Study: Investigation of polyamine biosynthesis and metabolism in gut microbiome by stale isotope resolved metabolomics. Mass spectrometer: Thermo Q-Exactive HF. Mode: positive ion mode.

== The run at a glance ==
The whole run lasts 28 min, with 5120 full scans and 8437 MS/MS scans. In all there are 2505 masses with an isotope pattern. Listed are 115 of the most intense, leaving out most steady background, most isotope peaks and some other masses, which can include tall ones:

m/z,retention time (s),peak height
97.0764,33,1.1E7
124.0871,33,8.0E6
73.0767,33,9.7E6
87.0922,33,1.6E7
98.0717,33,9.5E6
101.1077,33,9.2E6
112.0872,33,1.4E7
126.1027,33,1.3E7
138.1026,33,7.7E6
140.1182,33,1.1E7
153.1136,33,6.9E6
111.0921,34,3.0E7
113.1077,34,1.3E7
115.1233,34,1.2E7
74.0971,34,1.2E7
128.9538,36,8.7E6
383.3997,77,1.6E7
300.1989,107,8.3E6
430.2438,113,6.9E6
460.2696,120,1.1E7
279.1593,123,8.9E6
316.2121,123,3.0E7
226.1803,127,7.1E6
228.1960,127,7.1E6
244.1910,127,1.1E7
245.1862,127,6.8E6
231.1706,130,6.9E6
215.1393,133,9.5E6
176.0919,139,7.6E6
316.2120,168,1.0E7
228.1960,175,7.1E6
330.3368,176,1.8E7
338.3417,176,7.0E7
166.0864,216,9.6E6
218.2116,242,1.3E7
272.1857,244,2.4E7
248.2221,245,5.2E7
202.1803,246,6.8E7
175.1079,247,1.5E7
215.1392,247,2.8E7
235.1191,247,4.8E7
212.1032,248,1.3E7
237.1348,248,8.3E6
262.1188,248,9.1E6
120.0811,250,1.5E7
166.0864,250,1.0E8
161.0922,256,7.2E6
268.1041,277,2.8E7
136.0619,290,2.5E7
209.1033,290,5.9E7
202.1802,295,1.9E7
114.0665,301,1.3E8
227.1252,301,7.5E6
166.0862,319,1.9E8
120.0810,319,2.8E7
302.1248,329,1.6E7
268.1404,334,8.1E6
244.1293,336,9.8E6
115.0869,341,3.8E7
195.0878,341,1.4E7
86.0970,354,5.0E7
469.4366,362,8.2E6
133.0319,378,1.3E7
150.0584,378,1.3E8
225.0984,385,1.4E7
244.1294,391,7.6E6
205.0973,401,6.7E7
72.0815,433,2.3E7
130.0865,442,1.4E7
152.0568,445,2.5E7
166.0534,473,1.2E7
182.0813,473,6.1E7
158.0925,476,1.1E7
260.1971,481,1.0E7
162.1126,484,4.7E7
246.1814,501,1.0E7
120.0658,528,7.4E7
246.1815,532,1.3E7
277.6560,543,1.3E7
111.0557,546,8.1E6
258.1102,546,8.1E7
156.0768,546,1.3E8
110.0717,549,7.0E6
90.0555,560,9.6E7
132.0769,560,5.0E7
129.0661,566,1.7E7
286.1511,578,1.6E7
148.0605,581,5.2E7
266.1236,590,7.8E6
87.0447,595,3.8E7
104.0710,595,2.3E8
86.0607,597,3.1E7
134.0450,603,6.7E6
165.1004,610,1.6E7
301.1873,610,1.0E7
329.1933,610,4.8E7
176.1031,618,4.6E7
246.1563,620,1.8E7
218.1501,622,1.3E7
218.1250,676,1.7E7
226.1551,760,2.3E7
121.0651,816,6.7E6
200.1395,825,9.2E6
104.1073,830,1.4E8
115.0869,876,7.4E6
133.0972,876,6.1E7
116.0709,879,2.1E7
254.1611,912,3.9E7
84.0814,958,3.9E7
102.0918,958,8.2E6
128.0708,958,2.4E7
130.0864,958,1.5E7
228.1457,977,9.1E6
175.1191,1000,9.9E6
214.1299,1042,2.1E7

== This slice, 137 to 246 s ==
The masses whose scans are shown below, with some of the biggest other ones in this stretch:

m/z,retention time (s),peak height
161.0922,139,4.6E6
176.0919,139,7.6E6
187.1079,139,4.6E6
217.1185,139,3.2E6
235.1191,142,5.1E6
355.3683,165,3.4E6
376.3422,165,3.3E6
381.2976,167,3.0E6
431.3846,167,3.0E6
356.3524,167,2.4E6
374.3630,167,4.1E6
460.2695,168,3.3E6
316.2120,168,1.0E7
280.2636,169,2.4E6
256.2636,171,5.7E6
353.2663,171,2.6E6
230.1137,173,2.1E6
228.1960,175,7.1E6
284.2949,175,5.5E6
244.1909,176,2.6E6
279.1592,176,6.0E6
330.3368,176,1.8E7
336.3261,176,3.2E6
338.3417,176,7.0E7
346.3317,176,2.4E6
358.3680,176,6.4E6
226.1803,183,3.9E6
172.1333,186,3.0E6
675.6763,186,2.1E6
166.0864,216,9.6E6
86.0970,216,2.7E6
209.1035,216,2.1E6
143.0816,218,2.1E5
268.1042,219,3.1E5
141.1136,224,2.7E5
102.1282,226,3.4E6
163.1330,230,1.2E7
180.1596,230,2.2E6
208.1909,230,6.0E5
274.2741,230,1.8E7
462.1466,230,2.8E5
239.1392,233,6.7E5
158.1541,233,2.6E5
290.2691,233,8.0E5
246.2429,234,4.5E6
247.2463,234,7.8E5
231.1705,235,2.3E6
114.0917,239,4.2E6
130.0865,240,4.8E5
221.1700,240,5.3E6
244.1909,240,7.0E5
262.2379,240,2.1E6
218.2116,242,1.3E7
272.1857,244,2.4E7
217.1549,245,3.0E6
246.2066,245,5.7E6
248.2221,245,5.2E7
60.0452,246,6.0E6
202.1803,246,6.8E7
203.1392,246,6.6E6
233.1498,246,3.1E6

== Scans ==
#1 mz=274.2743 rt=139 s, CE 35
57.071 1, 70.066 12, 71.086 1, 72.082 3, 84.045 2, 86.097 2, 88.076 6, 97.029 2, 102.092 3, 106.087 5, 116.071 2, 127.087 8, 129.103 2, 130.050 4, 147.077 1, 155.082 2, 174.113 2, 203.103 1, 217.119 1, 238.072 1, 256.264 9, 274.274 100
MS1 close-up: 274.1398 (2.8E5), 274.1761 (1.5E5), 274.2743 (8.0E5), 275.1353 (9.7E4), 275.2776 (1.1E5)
[M+H]+ of C16H35NO2; a weak lead is Lauryldiethanolamine, CCCCCCCCCCCCN(CCO)CCO or something close to it. (p = 0.57).
Peaks: m/z 57.071 C4H9+ | m/z 70.066 C4H8N+ | m/z 71.086 C5H11+ | m/z 72.082 C4H10N+ | m/z 86.097 C5H12N+ | m/z 88.076 C4H10NO+ | m/z 102.092 C5H12NO+ | m/z 106.087 C4H12NO2+ | m/z 256.264 C16H34NO+ loss of H2O | m/z 274.274 C16H36NO2+ (precursor)

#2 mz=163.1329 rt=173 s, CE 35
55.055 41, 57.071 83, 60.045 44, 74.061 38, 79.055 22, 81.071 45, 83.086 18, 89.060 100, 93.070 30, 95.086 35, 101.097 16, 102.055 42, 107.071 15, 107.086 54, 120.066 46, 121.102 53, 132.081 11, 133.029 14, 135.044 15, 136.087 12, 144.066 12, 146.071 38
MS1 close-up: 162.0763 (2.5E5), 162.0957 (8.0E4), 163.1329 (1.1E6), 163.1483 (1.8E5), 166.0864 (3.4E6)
Ion formula C8H19O3+; adduct and structure open. (p = 0.99).
Peaks: m/z 55.055 C4H7+ | m/z 57.071 C4H9+ | m/z 79.055 C6H7+ | m/z 81.071 C6H9+ | m/z 83.086 C6H11+ | m/z 89.060 C4H9O2+ loss of C4H10O | m/z 93.070 C7H9+ | m/z 95.086 C7H11+ | m/z 101.097 C6H13O+ loss of C2H6O2 | m/z 107.071 C4H11O3+ loss of C4H8
Ranked candidates for C8H18O3 [M+H]+: CC(O)CCOCCC(C)O 0.12 | 2-methyl-1-[(2-methylpropan-2-yl)oxyperoxy]propane, CC(C)COOOC(C)(C)C 0.07 | none of these 0.81

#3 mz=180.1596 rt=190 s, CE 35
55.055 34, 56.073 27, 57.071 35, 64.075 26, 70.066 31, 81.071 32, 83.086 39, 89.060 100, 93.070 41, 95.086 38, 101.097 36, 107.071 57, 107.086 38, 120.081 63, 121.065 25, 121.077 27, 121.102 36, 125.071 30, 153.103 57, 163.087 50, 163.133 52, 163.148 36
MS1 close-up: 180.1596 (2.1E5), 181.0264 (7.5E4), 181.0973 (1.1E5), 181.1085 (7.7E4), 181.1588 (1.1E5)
Best ion formula, uncertain: C8H22NO3+. (p = 0.65).
Peaks: m/z 55.055 C4H7+ | m/z 57.071 C4H9+ | m/z 70.066 C4H8N+ | m/z 81.071 C6H9+ | m/z 83.086 C6H11+ | m/z 89.060 C4H9O2+ | m/z 93.070 C7H9+ | m/z 95.086 C7H11+ | m/z 101.097 C6H13O+ | m/z 107.071 C4H11O3+ loss of C4H11N | m/z 163.133 C8H19O3+ loss of NH3

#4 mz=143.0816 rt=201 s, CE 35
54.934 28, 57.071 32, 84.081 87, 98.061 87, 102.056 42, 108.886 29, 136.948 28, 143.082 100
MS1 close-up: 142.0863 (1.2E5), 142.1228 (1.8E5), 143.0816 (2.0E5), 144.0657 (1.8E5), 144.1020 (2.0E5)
Ion formula C6H11N2O2+; adduct and structure open. (p = 1.00). Class: Carboxylic acids and derivatives.
Peaks: m/z 57.071 C4H9+ loss of C2H2N2O2 | m/z 84.081 C5H10N+ loss of CHNO2 | m/z 98.061 C5H8NO+ loss of CH3NO | m/z 102.056 C4H8NO2+ loss of C2H3N | m/z 143.082 C6H11N2O2+ (precursor)

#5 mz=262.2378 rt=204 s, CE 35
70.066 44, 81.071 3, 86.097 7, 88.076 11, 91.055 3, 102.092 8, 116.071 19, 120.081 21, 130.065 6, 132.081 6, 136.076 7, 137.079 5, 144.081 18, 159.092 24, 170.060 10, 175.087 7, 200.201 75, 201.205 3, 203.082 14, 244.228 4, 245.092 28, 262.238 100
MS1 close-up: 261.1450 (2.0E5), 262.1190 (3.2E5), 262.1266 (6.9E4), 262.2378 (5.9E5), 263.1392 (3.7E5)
Likely 2-[2-(2-hydroxyethoxy)ethyl-octylamino]ethanol, CCCCCCCCN(CCO)CCOCCO (C14H31NO3, [M+H]+). (p = 0.73).
Peaks: m/z 70.066 C4H8N+ | m/z 81.071 C6H9+ | m/z 86.097 C5H12N+ | m/z 88.076 C4H10NO+ | m/z 91.055 C7H7+ | m/z 102.092 C5H12NO+ | m/z 116.071 C5H10NO2+ | m/z 200.201 C12H26NO+ loss of C2H6O2 | m/z 244.228 C14H30NO2+ loss of H2O | m/z 262.238 C14H32NO3+ (precursor)
Ranked candidates for C14H31NO3 [M+H]+: 2-[2-(2-hydroxyethoxy)ethyl-octylamino]ethanol, CCCCCCCCN(CCO)CCOCCO 0.73 | none of these 0.27

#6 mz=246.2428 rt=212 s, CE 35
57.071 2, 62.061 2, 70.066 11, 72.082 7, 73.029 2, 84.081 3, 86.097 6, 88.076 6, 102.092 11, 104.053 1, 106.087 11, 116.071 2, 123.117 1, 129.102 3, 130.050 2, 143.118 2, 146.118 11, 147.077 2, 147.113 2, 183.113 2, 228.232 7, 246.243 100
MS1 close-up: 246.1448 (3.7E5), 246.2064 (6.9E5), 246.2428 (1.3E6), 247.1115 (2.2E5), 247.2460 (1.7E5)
Ion formula C14H32NO2+; adduct and structure open. (p = 1.00).
Peaks: m/z 57.071 C4H9+ | m/z 73.029 C3H5O2+ | m/z 123.117 C9H15+ | m/z 228.232 C14H30NO+ loss of H2O | m/z 246.243 C14H32NO2+ (precursor)

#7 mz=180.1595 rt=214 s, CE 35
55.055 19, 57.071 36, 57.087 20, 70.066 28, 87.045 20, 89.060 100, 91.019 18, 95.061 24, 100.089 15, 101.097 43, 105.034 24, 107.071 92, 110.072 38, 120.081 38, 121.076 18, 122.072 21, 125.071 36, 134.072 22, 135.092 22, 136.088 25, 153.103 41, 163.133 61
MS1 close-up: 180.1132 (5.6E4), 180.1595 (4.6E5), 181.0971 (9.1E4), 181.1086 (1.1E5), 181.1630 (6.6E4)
Ion formula C8H22NO3+; adduct and structure open. (p = 0.94).
Peaks: m/z 55.055 C4H7+ | m/z 57.071 C4H9+ | m/z 70.066 C4H8N+ | m/z 87.045 C4H7O2+ | m/z 89.060 C4H9O2+ | m/z 101.097 C6H13O+ | m/z 107.071 C4H11O3+ loss of C4H11N | m/z 163.133 C8H19O3+ loss of NH3

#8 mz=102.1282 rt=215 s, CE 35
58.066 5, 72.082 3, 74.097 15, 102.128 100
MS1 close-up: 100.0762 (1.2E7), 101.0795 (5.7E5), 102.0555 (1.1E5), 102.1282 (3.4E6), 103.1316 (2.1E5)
Tentatively Triethylamine, CCN(CC)CC (C6H15N, [M+H]+). (p = 0.55). Class: Organonitrogen compounds.
Peaks: m/z 58.066 C3H8N+ loss of C3H8 | m/z 72.082 C4H10N+ loss of C2H6 | m/z 74.097 C4H12N+ loss of C2H4 | m/z 102.128 C6H16N+ (precursor)
Ranked candidates for C6H15N [M+H]+: Triethylamine, CCN(CC)CC 0.55 | none of these 0.45

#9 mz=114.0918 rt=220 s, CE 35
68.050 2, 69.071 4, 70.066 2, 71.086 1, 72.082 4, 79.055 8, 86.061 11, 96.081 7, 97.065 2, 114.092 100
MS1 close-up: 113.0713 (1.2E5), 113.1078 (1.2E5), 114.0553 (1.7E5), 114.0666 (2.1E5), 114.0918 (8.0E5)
Ion formula C6H12NO+; adduct and structure open. (p = 1.00).
Peaks: m/z 68.050 C4H6N+ loss of C2H6O | m/z 69.071 C5H9+ loss of CH3NO | m/z 70.066 C4H8N+ loss of C2H4O | m/z 71.086 C5H11+ loss of HNCO | m/z 72.082 C4H10N+ loss of C2H2O | m/z 79.055 C6H7+ loss of H2O + NH3 | m/z 86.061 C4H8NO+ loss of C2H4 | m/z 96.081 C6H10N+ loss of H2O | m/z 97.065 C6H9O+ loss of NH3 | m/z 114.092 C6H12NO+ (precursor)

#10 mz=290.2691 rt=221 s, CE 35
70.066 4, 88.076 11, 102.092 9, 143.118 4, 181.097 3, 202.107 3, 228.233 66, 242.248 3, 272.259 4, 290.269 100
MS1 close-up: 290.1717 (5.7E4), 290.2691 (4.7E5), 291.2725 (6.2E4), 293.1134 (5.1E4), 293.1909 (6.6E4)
Ion C16H36NO3+, likely [M+H]+ of C16H35NO3; structure open. (p = 0.77).
Peaks: m/z 70.066 C4H8N+ | m/z 88.076 C4H10NO+ | m/z 102.092 C5H12NO+ | m/z 228.233 C14H30NO+ loss of C2H6O2 | m/z 242.248 C15H32NO+ loss of CH4O2 | m/z 272.259 C16H34NO2+ loss of H2O | m/z 290.269 C16H36NO3+ (precursor)
Ranked candidates for C16H35NO3 [M+H]+: N,N-bis(2-hydroxyethyl)dodecan-1-amine oxide, CCCCCCCCCCCC[N+]([O-])(CCO)CCO 0.23 | 2-[decyl-[2-(2-hydroxyethoxy)ethyl]amino]ethanol, CCCCCCCCCCN(CCO)CCOCCO 0.21 | 1-[bis(2-hydroxyethyl)amino]dodecan-2-ol, CCCCCCCCCCC(O)CN(CCO)CCO 0.05 | none of these 0.51

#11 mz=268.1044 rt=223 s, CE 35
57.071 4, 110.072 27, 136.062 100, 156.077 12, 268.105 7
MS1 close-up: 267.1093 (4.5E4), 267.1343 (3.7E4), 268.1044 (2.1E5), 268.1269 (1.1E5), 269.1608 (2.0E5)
[M+H]+ of C10H13N5O4; a weak lead is Adenosine, Nc1ncnc2c1ncn2C1OC(CO)C(O)C1O or something close to it. (p = 0.61).
Peaks: m/z 57.071 C4H9+ | m/z 110.072 C5H8N3+ | m/z 136.062 C5H6N5+ | m/z 156.077 C6H10N3O2+ | m/z 268.105 C10H14N5O4+ (precursor)
Ranked candidates for C10H13N5O4 [M+H]+: Adenosine, Nc1ncnc2c1ncn2C1OC(CO)C(O)C1O 0.22 | none of these 0.78

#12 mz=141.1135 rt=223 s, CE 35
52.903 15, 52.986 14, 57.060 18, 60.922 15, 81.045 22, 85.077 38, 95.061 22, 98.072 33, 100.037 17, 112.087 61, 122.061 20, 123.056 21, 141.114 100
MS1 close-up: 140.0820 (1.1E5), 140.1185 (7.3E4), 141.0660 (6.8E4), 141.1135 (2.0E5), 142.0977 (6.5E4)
Tentatively Methenamine, C1N2CN3CN1CN(C2)C3 (C6H12N4, [M+H]+). (p = 0.59).
Peaks: m/z 81.045 C4H5N2+ loss of C2H8N2 | m/z 85.077 C4H9N2+ loss of C2H4N2 | m/z 95.061 C5H7N2+ loss of CH6N2 | m/z 98.072 C4H8N3+ loss of C2H5N | m/z 112.087 C5H10N3+ loss of CH3N | m/z 141.114 C6H13N4+ (precursor)
Ranked candidates for C6H12N4 [M+H]+: Methenamine, C1N2CN3CN1CN(C2)C3 0.59 | 1,3,5,7-tetrazatricyclo[5.1.1.13,5]decane, C1N2CN1CN1CN(C1)C2 0.11 | 1,2,3,4,5,6,7,8-octahydropyrazino[2,3-b]pyrazine, C1CNC2=C(N1)NCCN2 0.05 | 1,3,5-triazatricyclo[3.3.1.03,7]nonan-7-amine, NC12CN3CN(CN1C3)C2 0.05 | none of these 0.20

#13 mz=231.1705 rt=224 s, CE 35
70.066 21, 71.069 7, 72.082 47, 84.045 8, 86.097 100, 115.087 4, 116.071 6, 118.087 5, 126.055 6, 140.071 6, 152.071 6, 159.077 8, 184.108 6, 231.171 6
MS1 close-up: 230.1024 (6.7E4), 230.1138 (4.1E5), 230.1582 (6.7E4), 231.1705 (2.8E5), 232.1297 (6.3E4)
Ion C11H23N2O3+, likely [M+H]+ of C11H22N2O3; structure open. (p = 0.94). Class: Carboxylic acids and derivatives.
Peaks: m/z 70.066 C4H8N+ | m/z 72.082 C4H10N+ | m/z 84.045 C4H6NO+ | m/z 86.097 C5H12N+ | m/z 115.087 C5H11N2O+ | m/z 116.071 C5H10NO2+ | m/z 118.087 C5H12NO2+ | m/z 126.055 C6H8NO2+ | m/z 159.077 C6H11N2O3+ loss of C5H12 | m/z 231.171 C11H23N2O3+ (precursor)

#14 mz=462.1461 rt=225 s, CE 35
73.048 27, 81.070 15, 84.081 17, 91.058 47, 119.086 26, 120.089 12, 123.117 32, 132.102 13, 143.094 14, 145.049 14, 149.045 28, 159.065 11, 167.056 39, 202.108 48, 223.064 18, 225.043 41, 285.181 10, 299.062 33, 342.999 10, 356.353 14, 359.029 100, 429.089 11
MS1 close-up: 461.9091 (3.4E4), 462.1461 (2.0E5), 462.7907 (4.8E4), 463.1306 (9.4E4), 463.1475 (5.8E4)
Likely siloxane background ion. (p = 0.95)

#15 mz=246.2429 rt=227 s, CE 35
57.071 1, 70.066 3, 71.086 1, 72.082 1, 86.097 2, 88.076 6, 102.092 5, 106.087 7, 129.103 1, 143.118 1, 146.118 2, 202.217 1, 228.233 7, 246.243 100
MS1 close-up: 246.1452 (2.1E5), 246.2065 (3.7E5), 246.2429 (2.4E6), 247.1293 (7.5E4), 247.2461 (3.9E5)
Ion formula C14H32NO2+; adduct and structure open. (p = 1.00).
Peaks: m/z 57.071 C4H9+ | m/z 71.086 C5H11+ | m/z 202.217 C12H28NO+ loss of C2H4O | m/z 228.233 C14H30NO+ loss of H2O | m/z 246.243 C14H32NO2+ (precursor)

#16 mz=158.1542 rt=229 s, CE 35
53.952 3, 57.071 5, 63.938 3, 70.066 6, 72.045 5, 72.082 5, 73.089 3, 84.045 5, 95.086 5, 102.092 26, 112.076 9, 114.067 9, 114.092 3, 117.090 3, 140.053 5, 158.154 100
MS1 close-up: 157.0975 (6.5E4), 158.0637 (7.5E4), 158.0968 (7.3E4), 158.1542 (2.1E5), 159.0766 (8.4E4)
Ion formula C9H20NO+; adduct and structure open. (p = 0.90).
Peaks: m/z 57.071 C4H9+ | m/z 70.066 C4H8N+ loss of C5H12O | m/z 72.045 C3H6NO+ loss of C6H14 | m/z 72.082 C4H10N+ loss of C5H10O | m/z 95.086 C7H11+ | m/z 102.092 C5H12NO+ loss of C4H8 | m/z 114.092 C6H12NO+ loss of C3H8 | m/z 158.154 C9H20NO+ (precursor)

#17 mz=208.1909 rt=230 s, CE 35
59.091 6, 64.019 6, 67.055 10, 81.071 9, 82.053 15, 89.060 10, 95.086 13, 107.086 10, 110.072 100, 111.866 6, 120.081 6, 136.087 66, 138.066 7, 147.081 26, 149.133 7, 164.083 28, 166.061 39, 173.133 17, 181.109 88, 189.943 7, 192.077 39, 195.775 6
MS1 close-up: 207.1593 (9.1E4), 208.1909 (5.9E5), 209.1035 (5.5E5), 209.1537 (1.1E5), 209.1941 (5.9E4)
No annotation.

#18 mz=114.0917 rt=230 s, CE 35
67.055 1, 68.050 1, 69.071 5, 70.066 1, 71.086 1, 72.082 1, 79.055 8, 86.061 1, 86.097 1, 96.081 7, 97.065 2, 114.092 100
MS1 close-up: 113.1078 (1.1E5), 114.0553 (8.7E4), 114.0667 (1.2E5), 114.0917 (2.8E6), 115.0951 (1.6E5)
Ion formula C6H12NO+; adduct and structure open. (p = 1.00).
Peaks: m/z 67.055 C5H7+ loss of CH5NO | m/z 68.050 C4H6N+ loss of C2H6O | m/z 69.071 C5H9+ loss of CH3NO | m/z 70.066 C4H8N+ loss of C2H4O | m/z 71.086 C5H11+ loss of HNCO | m/z 72.082 C4H10N+ loss of C2H2O | m/z 79.055 C6H7+ loss of H2O + NH3 | m/z 86.061 C4H8NO+ loss of C2H4 | m/z 86.097 C5H12N+ loss of CO | m/z 96.081 C6H10N+ loss of H2O | m/z 97.065 C6H9O+ loss of NH3 | m/z 114.092 C6H12NO+ (precursor)

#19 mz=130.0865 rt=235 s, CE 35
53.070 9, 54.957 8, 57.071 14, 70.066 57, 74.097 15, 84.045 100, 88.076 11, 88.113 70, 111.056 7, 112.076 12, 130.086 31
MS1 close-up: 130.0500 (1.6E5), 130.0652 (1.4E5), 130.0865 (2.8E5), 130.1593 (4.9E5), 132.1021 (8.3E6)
Ion C6H12NO2+, likely [M+H]+ of C6H11NO2; structure open. (p = 0.87) The spectrum may be mixed.
Peaks: m/z 57.071 C4H9+ loss of C2H3NO2 | m/z 70.066 C4H8N+ loss of C2H4O2 | m/z 74.097 C4H12N+ loss of C2O2 | m/z 84.045 C4H6NO+ loss of C2H6O | m/z 88.076 C4H10NO+ loss of C2H2O | m/z 112.076 C6H10NO+ loss of H2O | m/z 130.086 C6H12NO2+ (precursor)

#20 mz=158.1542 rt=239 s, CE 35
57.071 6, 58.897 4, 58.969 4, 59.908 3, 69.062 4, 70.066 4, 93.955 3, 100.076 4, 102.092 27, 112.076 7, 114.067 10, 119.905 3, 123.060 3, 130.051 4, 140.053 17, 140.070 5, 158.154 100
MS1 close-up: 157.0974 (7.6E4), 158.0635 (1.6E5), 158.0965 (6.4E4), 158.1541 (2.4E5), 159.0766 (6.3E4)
Best ion formula, uncertain: C9H20NO+. The spectrum may be mixed.

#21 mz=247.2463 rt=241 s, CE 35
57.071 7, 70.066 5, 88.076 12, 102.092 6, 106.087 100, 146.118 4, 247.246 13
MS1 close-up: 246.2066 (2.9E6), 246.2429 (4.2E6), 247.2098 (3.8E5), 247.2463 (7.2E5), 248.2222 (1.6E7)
Ion formula C14H32NO2+; adduct and structure open. What was isolated is the M+1 isotope of that ion. (p = 0.98)

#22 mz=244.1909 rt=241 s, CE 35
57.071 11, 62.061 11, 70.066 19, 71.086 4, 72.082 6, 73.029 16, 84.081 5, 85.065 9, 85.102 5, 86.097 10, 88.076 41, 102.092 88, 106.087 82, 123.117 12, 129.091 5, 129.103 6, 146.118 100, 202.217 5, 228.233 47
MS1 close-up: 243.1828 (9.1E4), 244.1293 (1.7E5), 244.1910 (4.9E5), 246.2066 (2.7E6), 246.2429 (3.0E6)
Ion formula C13H26NO3+; adduct and structure open. This scan alone may not settle the call. (p = 0.97).
Peaks: m/z 57.071 C4H9+ | m/z 62.061 C2H8NO+ | m/z 70.066 C4H8N+ | m/z 71.086 C5H11+ | m/z 72.082 C4H10N+ | m/z 73.029 C3H5O2+ | m/z 84.081 C5H10N+ | m/z 85.065 C5H9O+ | m/z 85.102 C6H13+ | m/z 86.097 C5H12N+ | m/z 88.076 C4H10NO+ | m/z 102.092 C5H12NO+ | m/z 106.087 C4H12NO2+ | m/z 123.117 C9H15+ | m/z 129.091 C7H13O2+ | m/z 146.118 C7H16NO2+ loss of C6H10O

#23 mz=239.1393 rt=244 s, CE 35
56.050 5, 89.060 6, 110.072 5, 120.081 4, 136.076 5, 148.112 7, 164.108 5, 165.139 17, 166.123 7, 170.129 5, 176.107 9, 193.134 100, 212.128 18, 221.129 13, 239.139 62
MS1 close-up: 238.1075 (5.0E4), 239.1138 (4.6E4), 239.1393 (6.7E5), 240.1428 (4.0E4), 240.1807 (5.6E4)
Ion formula C12H19N2O3+; adduct and structure open. (p = 0.98).
Peaks: m/z 56.050 C3H6N+ | m/z 120.081 C8H10N+ | m/z 136.076 C8H10NO+ | m/z 148.112 C10H14N+ loss of C2H5NO3 | m/z 164.108 C10H14NO+ loss of C2H5NO2 | m/z 165.139 C10H17N2+ loss of C2H2O3 | m/z 166.123 C10H16NO+ loss of C2H3NO2 | m/z 176.107 C11H14NO+ loss of CH5NO2 | m/z 193.134 C11H17N2O+ loss of CH2O2 | m/z 212.128 C11H18NO3+ loss of HCN | m/z 221.129 C12H17N2O2+ loss of H2O | m/z 239.139 C12H19N2O3+ (precursor)
Ranked candidates for C12H18N2O3 [M+H]+: O=C(O)C1C2CNCC(C2)C2CCCC(=O)N21 0.04 | 2-amino-6-(2-formyl-5-methylpyrrol-1-yl)hexanoic acid, Cc1ccc(C=O)n1CCCCC(N)C(=O)O (in silico) 0.04 | O=C(O)C1CC2(CN1)CC1(CCCC1)NC2=O 0.03 | none of these 0.89

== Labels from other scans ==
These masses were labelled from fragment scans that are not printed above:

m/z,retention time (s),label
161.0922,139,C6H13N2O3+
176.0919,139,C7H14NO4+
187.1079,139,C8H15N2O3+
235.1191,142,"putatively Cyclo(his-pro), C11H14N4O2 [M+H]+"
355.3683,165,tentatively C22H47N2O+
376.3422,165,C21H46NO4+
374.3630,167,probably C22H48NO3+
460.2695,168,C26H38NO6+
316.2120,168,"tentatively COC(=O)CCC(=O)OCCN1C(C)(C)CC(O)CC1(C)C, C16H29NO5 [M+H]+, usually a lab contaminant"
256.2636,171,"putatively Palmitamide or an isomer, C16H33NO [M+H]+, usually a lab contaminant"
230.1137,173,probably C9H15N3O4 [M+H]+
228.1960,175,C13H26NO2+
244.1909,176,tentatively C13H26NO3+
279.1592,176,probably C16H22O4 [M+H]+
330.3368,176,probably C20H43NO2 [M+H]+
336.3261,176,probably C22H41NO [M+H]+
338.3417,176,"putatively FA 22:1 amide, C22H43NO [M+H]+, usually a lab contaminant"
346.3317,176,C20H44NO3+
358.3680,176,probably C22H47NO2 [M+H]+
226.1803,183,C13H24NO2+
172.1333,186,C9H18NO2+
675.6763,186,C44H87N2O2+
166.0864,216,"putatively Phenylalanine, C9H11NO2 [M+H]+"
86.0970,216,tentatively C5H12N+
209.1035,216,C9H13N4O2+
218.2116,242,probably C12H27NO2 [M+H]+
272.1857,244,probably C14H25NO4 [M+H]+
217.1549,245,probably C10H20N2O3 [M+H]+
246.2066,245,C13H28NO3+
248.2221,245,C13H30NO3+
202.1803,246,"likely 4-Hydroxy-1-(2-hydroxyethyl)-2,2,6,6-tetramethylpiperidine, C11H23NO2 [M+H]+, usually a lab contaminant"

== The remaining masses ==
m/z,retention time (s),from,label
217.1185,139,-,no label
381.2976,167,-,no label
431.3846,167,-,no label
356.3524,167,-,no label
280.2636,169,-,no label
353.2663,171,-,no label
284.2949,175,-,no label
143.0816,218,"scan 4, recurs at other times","C6H11N2O2+ (perhaps background, or a peak's tail)"
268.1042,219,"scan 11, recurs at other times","tentatively Adenosine or an isomer, C10H13N5O4 [M+H]+ (perhaps background, or a peak's tail)"
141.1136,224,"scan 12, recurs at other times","tentatively Methenamine, C6H12N4 [M+H]+, usually a lab contaminant (perhaps background, or a peak's tail)"
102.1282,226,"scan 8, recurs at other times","tentatively Triethylamine, C6H15N [M+H]+, usually a lab contaminant (perhaps background, or a peak's tail)"
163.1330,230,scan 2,C8H19O3+
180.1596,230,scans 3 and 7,tentatively C8H22NO3+
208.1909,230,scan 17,no label
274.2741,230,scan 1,"tentatively Lauryldiethanolamine or an isomer, C16H35NO2 [M+H]+, usually a lab contaminant"
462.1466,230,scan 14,probably a siloxane background ion
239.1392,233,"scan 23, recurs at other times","C12H19N2O3+ (perhaps background, or a peak's tail)"
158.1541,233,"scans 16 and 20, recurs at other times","C9H20NO+ (perhaps background, or a peak's tail)"
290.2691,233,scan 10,probably C16H35NO3 [M+H]+
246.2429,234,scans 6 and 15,C14H32NO2+
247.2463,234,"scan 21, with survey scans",probably an isotope peak of 246.2429
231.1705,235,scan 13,probably C11H22N2O3 [M+H]+
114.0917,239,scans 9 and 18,C6H12NO+
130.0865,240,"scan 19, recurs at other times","probably C6H11NO2 [M+H]+ (the spectrum may be mixed) (perhaps background, or a peak's tail)"
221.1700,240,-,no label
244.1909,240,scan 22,probably C13H26NO3+
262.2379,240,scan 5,"likely 2-[2-(2-hydroxyethoxy)ethyl-octylamino]ethanol, C14H31NO3 [M+H]+, usually a lab contaminant"
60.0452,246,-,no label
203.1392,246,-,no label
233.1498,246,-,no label